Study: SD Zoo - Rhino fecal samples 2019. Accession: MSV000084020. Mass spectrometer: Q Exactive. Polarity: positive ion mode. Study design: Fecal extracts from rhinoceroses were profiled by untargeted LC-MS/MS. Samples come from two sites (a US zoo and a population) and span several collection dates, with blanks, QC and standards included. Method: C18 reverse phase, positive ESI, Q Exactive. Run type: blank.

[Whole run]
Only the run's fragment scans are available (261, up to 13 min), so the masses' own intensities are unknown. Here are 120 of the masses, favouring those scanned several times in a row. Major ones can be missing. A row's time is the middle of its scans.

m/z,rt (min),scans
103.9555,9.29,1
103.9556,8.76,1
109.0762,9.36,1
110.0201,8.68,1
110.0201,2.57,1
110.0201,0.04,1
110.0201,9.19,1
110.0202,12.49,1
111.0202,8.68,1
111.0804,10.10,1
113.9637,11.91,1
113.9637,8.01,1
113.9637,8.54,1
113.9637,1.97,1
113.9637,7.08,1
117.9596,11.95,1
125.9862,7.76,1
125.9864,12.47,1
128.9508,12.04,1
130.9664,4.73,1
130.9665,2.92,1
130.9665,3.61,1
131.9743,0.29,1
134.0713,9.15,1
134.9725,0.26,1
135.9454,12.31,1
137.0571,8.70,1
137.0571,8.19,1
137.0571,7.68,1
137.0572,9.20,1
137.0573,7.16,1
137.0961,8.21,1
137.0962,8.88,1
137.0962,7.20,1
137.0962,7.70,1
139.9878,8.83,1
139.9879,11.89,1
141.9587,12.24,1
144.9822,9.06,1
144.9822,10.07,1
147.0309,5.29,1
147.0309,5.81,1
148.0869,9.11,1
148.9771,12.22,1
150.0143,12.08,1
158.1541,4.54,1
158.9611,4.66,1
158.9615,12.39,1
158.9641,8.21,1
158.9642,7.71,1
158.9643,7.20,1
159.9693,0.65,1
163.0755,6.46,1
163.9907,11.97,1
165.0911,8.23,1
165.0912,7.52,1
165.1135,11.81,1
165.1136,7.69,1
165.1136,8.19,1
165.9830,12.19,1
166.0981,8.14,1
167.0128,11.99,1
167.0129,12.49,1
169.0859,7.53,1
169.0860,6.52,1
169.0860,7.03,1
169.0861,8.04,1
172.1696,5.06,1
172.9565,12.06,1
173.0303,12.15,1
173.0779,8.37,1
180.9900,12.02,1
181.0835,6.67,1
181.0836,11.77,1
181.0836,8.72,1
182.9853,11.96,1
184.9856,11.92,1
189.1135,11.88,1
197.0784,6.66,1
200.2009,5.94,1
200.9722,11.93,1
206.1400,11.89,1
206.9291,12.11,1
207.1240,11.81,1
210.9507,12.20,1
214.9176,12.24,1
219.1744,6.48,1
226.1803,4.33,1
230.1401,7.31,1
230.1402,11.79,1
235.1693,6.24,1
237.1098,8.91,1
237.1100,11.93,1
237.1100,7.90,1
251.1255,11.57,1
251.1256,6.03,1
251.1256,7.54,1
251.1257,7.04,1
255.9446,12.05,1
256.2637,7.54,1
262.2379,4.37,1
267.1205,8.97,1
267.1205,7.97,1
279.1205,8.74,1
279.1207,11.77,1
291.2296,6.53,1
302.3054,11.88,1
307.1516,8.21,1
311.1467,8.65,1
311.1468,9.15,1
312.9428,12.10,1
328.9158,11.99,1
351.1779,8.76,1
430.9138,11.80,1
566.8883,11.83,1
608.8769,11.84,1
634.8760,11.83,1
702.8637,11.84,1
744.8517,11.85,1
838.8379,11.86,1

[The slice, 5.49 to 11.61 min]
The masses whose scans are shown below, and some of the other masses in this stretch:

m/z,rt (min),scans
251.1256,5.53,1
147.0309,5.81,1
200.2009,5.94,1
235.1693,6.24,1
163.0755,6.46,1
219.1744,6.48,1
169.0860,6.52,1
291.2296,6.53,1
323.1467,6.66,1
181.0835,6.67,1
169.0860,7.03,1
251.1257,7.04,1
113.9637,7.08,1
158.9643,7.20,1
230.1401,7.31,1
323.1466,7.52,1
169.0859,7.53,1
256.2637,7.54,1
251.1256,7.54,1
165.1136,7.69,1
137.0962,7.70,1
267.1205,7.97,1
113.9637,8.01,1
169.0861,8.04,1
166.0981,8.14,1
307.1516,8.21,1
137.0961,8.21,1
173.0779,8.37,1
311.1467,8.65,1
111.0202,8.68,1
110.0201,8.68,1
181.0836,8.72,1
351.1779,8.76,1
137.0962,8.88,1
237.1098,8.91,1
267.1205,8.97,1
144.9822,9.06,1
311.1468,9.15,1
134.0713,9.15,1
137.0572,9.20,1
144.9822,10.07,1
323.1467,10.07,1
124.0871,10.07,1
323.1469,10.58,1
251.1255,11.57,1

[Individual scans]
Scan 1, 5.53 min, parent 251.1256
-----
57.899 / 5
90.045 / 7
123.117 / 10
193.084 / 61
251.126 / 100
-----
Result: Ion formula C12H20NaO4+; adduct and structure open.
Assigned peaks: 251.126 C12H20NaO4+ (precursor) | 193.084 C9H14NaO3+ (loss of C3H6O) | 123.117 C9H15+

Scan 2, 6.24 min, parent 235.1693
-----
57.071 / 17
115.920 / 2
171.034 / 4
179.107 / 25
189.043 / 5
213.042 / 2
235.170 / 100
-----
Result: C15H23O2+; most likely C15H22O2 as [M+H]+. No structure assigned.
Possible structures for C15H22O2 [M+H]+ (probability): 3,5-Ditert-butyl-4-hydroxybenzaldehyde, CC(C)(C)c1cc(C=O)cc(C(C)(C)C)c1O (39%) | 3,5-Di-tert-butylsalicylaldehyde, CC(C)(C)c1cc(C=O)c(O)c(C(C)(C)C)c1 (7%) | something else (54%)
Assigned peaks: 235.170 C15H23O2+ (precursor) | 179.107 C11H15O2+ (loss of C4H8) | 57.071 C4H9+

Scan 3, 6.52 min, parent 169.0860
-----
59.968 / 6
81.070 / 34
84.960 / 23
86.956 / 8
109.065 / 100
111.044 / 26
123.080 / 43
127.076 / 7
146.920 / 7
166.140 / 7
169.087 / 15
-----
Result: C9H13O3+; most likely C9H12O3 as [M+H]+. No structure assigned.
Possible structures for C9H12O3 [M+H]+ (probability): 3-methyl-2-(3-oxobutyl)-2H-furan-5-one, CC(=O)CCC1OC(=O)C=C1C (18%) | 3,5-dimethyl-5-(2-oxopropyl)furan-2-one, CC(=O)CC1(C)C=C(C)C(=O)O1 (14%) | CC(=O)CCC1=C(C)COC1=O (in silico) (7%) | CC(=O)CC1OC(=O)C(C)=C1C (in silico) (3%) | something else (58%)
Assigned peaks: 169.087 C9H13O3+ (precursor) | 127.076 C7H11O2+ (loss of C2H2O) | 123.080 C8H11O+ (loss of CH2O2) | 111.044 C6H7O2+ (loss of C3H6O) | 109.065 C7H9O+ (loss of C2H4O2) | 81.070 C6H9+ (loss of C3H4O3)

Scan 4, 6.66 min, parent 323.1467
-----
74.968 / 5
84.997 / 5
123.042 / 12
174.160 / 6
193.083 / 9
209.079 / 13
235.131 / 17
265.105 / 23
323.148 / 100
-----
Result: C15H24NaO6+; most likely C15H24O6 as [M+Na]+. No structure assigned.
Possible structures for C15H24O6 [M+Na]+ (probability): C=CCOC1C(C2COC(C)(C)O2)OC2OC(C)(C)OC21 (6%) | C=CCC1(O)C(C2COC(C)(C)O2)OC2OC(C)(C)OC21 (6%) | C=CC1(O)C2OC(C)(C)OC2OC1(C)C1COC(C)(C)O1 (3%) | something else (85%)
Assigned peaks: 323.148 C15H24NaO6+ (precursor) | 265.105 C12H18NaO5+ (loss of C3H6O) | 235.131 C12H20NaO3+ (loss of C3H4O3) | 209.079 C9H14NaO4+ | 193.083 C9H14NaO3+ | 123.042 C5H8NaO2+

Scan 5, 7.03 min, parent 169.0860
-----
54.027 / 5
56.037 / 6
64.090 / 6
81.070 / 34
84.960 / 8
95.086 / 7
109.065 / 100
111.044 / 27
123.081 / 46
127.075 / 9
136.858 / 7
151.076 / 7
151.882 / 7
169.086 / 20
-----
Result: C9H13O3+; most likely C9H12O3 as [M+H]+. No structure assigned.
Possible structures for C9H12O3 [M+H]+ (probability): 3-methyl-2-(3-oxobutyl)-2H-furan-5-one, CC(=O)CCC1OC(=O)C=C1C (18%) | 3,5-dimethyl-5-(2-oxopropyl)furan-2-one, CC(=O)CC1(C)C=C(C)C(=O)O1 (14%) | CC(=O)CCC1=C(C)COC1=O (in silico) (7%) | CC(=O)CC1OC(=O)C(C)=C1C (in silico) (3%) | something else (58%)
Assigned peaks: 169.086 C9H13O3+ (precursor) | 151.076 C9H11O2+ (loss of H2O) | 127.075 C7H11O2+ (loss of C2H2O) | 123.081 C8H11O+ (loss of CH2O2) | 111.044 C6H7O2+ (loss of C3H6O) | 109.065 C7H9O+ (loss of C2H4O2) | 95.086 C7H11+ (loss of C2H2O3) | 81.070 C6H9+ (loss of C3H4O3)

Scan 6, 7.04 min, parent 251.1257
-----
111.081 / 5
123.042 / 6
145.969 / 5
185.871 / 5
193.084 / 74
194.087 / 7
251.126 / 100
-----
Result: Ion formula C12H20NaO4+; adduct and structure open.
Assigned peaks: 251.126 C12H20NaO4+ (precursor) | 193.084 C9H14NaO3+ (loss of C3H6O) | 123.042 C5H8NaO2+ | 111.081 C7H11O+

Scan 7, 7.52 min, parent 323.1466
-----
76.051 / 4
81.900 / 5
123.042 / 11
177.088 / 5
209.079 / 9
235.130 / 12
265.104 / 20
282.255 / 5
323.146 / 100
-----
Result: C15H24NaO6+; most likely C15H24O6 as [M+Na]+. No structure assigned.
Assigned peaks: 323.146 C15H24NaO6+ (precursor) | 265.104 C12H18NaO5+ (loss of C3H6O) | 235.130 C12H20NaO3+ (loss of C3H4O3) | 209.079 C9H14NaO4+ | 123.042 C5H8NaO2+

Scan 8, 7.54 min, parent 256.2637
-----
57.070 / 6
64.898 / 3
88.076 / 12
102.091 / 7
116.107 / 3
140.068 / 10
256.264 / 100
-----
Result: Palmitamide, CCCCCCCCCCCCCCCC(N)=O or a close isomer (C16H33NO, [M+H]+). Class: Fatty Acyls.
Assigned peaks: 256.264 C16H34NO+ (precursor) | 116.107 C6H14NO+ | 102.091 C5H12NO+ | 88.076 C4H10NO+ | 57.070 C4H9+

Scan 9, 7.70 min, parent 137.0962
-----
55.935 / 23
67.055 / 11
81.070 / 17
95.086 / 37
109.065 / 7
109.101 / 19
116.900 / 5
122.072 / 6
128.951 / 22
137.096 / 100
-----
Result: Ion formula C9H13O+; adduct and structure open.
Assigned peaks: 137.096 C9H13O+ (precursor) | 122.072 C8H10O+• | 109.101 C8H13+ (loss of CO) | 109.065 C7H9O+ (loss of C2H4) | 95.086 C7H11+ (loss of C2H2O) | 81.070 C6H9+ (loss of C3H4O) | 67.055 C5H7+ (loss of C4H6O)

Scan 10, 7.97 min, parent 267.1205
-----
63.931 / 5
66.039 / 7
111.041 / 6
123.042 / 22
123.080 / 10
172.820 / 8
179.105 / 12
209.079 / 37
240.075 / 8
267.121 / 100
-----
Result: Ion formula C12H20NaO5+; adduct and structure open.
Assigned peaks: 267.121 C12H20NaO5+ (precursor) | 209.079 C9H14NaO4+ (loss of C3H6O) | 179.105 C9H16NaO2+ (loss of C3H4O3) | 123.080 C8H11O+ | 123.042 C5H8NaO2+ | 111.041 C4H8NaO2+

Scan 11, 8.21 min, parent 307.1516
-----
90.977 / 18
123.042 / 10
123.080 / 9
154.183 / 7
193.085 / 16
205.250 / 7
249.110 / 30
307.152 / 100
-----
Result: Ion formula C15H24NaO5+; adduct and structure open.
Assigned peaks: 307.152 C15H24NaO5+ (precursor) | 249.110 C12H18NaO4+ (loss of C3H6O) | 193.085 C9H14NaO3+ | 123.080 C8H11O+ | 123.042 C5H8NaO2+

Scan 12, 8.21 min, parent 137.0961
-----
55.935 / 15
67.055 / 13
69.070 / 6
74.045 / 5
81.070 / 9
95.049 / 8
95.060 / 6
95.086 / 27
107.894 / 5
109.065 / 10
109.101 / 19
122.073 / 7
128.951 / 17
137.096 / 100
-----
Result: Ion formula C9H13O+; adduct and structure open.
Assigned peaks: 137.096 C9H13O+ (precursor) | 122.073 C8H10O+• | 109.101 C8H13+ (loss of CO) | 109.065 C7H9O+ (loss of C2H4) | 95.086 C7H11+ (loss of C2H2O) | 95.049 C6H7O+ (loss of C3H6) | 81.070 C6H9+ (loss of C3H4O) | 69.070 C5H9+ (loss of C4H4O) | 67.055 C5H7+ (loss of C4H6O)

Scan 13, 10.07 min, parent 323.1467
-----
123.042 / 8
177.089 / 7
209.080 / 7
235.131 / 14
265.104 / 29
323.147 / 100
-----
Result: C15H24NaO6+; most likely C15H24O6 as [M+Na]+. No structure assigned.
Assigned peaks: 323.147 C15H24NaO6+ (precursor) | 265.104 C12H18NaO5+ (loss of C3H6O) | 235.131 C12H20NaO3+ (loss of C3H4O3) | 209.080 C9H14NaO4+ | 177.089 C9H14NaO2+ | 123.042 C5H8NaO2+

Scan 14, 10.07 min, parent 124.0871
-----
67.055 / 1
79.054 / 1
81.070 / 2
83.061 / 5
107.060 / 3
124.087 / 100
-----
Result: Ion formula C6H10N3+; adduct and structure open.
Assigned peaks: 124.087 C6H10N3+ (precursor) | 107.060 C6H7N2+ (loss of NH3) | 83.061 C4H7N2+ (loss of C2H3N) | 67.055 C5H7+ (loss of CH3N3)

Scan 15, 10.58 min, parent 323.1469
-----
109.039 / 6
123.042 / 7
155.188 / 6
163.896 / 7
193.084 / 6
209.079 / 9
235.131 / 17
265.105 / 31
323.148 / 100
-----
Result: C15H24NaO6+; most likely C15H24O6 as [M+Na]+. No structure assigned.
Possible structures for C15H24O6 [M+Na]+ (probability): C=CCOC1C(C2COC(C)(C)O2)OC2OC(C)(C)OC21 (6%) | C=CCC1(O)C(C2COC(C)(C)O2)OC2OC(C)(C)OC21 (6%) | C=CC1(O)C2OC(C)(C)OC2OC1(C)C1COC(C)(C)O1 (3%) | something else (85%)
Assigned peaks: 323.148 C15H24NaO6+ (precursor) | 265.105 C12H18NaO5+ (loss of C3H6O) | 235.131 C12H20NaO3+ (loss of C3H4O3) | 209.079 C9H14NaO4+ | 193.084 C9H14NaO3+ | 123.042 C5H8NaO2+

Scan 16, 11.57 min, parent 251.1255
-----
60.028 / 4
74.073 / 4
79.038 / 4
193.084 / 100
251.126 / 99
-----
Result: Ion formula C12H20NaO4+; adduct and structure open.
Assigned peaks: 251.126 C12H20NaO4+ (precursor) | 193.084 C9H14NaO3+ (loss of C3H6O) | 79.038 C2H7O3+

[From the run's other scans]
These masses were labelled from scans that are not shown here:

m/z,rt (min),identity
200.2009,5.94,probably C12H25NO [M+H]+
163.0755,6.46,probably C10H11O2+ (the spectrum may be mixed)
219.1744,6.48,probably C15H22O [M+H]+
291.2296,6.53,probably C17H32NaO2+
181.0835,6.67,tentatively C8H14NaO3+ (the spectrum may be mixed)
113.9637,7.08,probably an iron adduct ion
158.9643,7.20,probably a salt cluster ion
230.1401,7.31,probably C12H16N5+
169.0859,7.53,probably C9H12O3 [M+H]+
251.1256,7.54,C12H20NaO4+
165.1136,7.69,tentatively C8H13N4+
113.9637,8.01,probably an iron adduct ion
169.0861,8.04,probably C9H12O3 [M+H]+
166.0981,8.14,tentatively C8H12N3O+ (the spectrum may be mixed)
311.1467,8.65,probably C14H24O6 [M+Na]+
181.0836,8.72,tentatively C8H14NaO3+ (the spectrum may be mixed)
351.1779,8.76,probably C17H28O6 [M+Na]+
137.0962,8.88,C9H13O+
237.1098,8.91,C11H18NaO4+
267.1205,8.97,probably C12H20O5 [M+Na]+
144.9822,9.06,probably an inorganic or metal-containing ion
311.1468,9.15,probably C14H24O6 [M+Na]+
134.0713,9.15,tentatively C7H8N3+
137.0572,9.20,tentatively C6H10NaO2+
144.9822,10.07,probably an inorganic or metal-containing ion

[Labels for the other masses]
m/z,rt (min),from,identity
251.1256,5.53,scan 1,C12H20NaO4+
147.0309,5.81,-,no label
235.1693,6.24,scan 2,probably C15H22O2 [M+H]+
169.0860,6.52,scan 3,probably C9H12O3 [M+H]+
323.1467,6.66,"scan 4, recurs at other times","probably C15H24O6 [M+Na]+ (perhaps background, or a peak's tail)"
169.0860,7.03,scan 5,probably C9H12O3 [M+H]+
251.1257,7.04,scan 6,C12H20NaO4+
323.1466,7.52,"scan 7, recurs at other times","probably C15H24O6 [M+Na]+ (perhaps background, or a peak's tail)"
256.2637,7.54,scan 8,"Palmitamide or an isomer, C16H33NO [M+H]+, usually a lab contaminant"
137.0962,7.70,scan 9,C9H13O+
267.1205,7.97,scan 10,C12H20NaO5+
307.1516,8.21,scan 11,C15H24NaO5+
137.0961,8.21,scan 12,C9H13O+
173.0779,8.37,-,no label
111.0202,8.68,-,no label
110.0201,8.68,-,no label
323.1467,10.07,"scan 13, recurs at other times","probably C15H24O6 [M+Na]+ (perhaps background, or a peak's tail)"
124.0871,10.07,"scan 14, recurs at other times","C6H10N3+ (perhaps background, or a peak's tail)"
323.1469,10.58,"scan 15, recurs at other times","probably C15H24O6 [M+Na]+ (perhaps background, or a peak's tail)"
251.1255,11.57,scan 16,C12H20NaO4+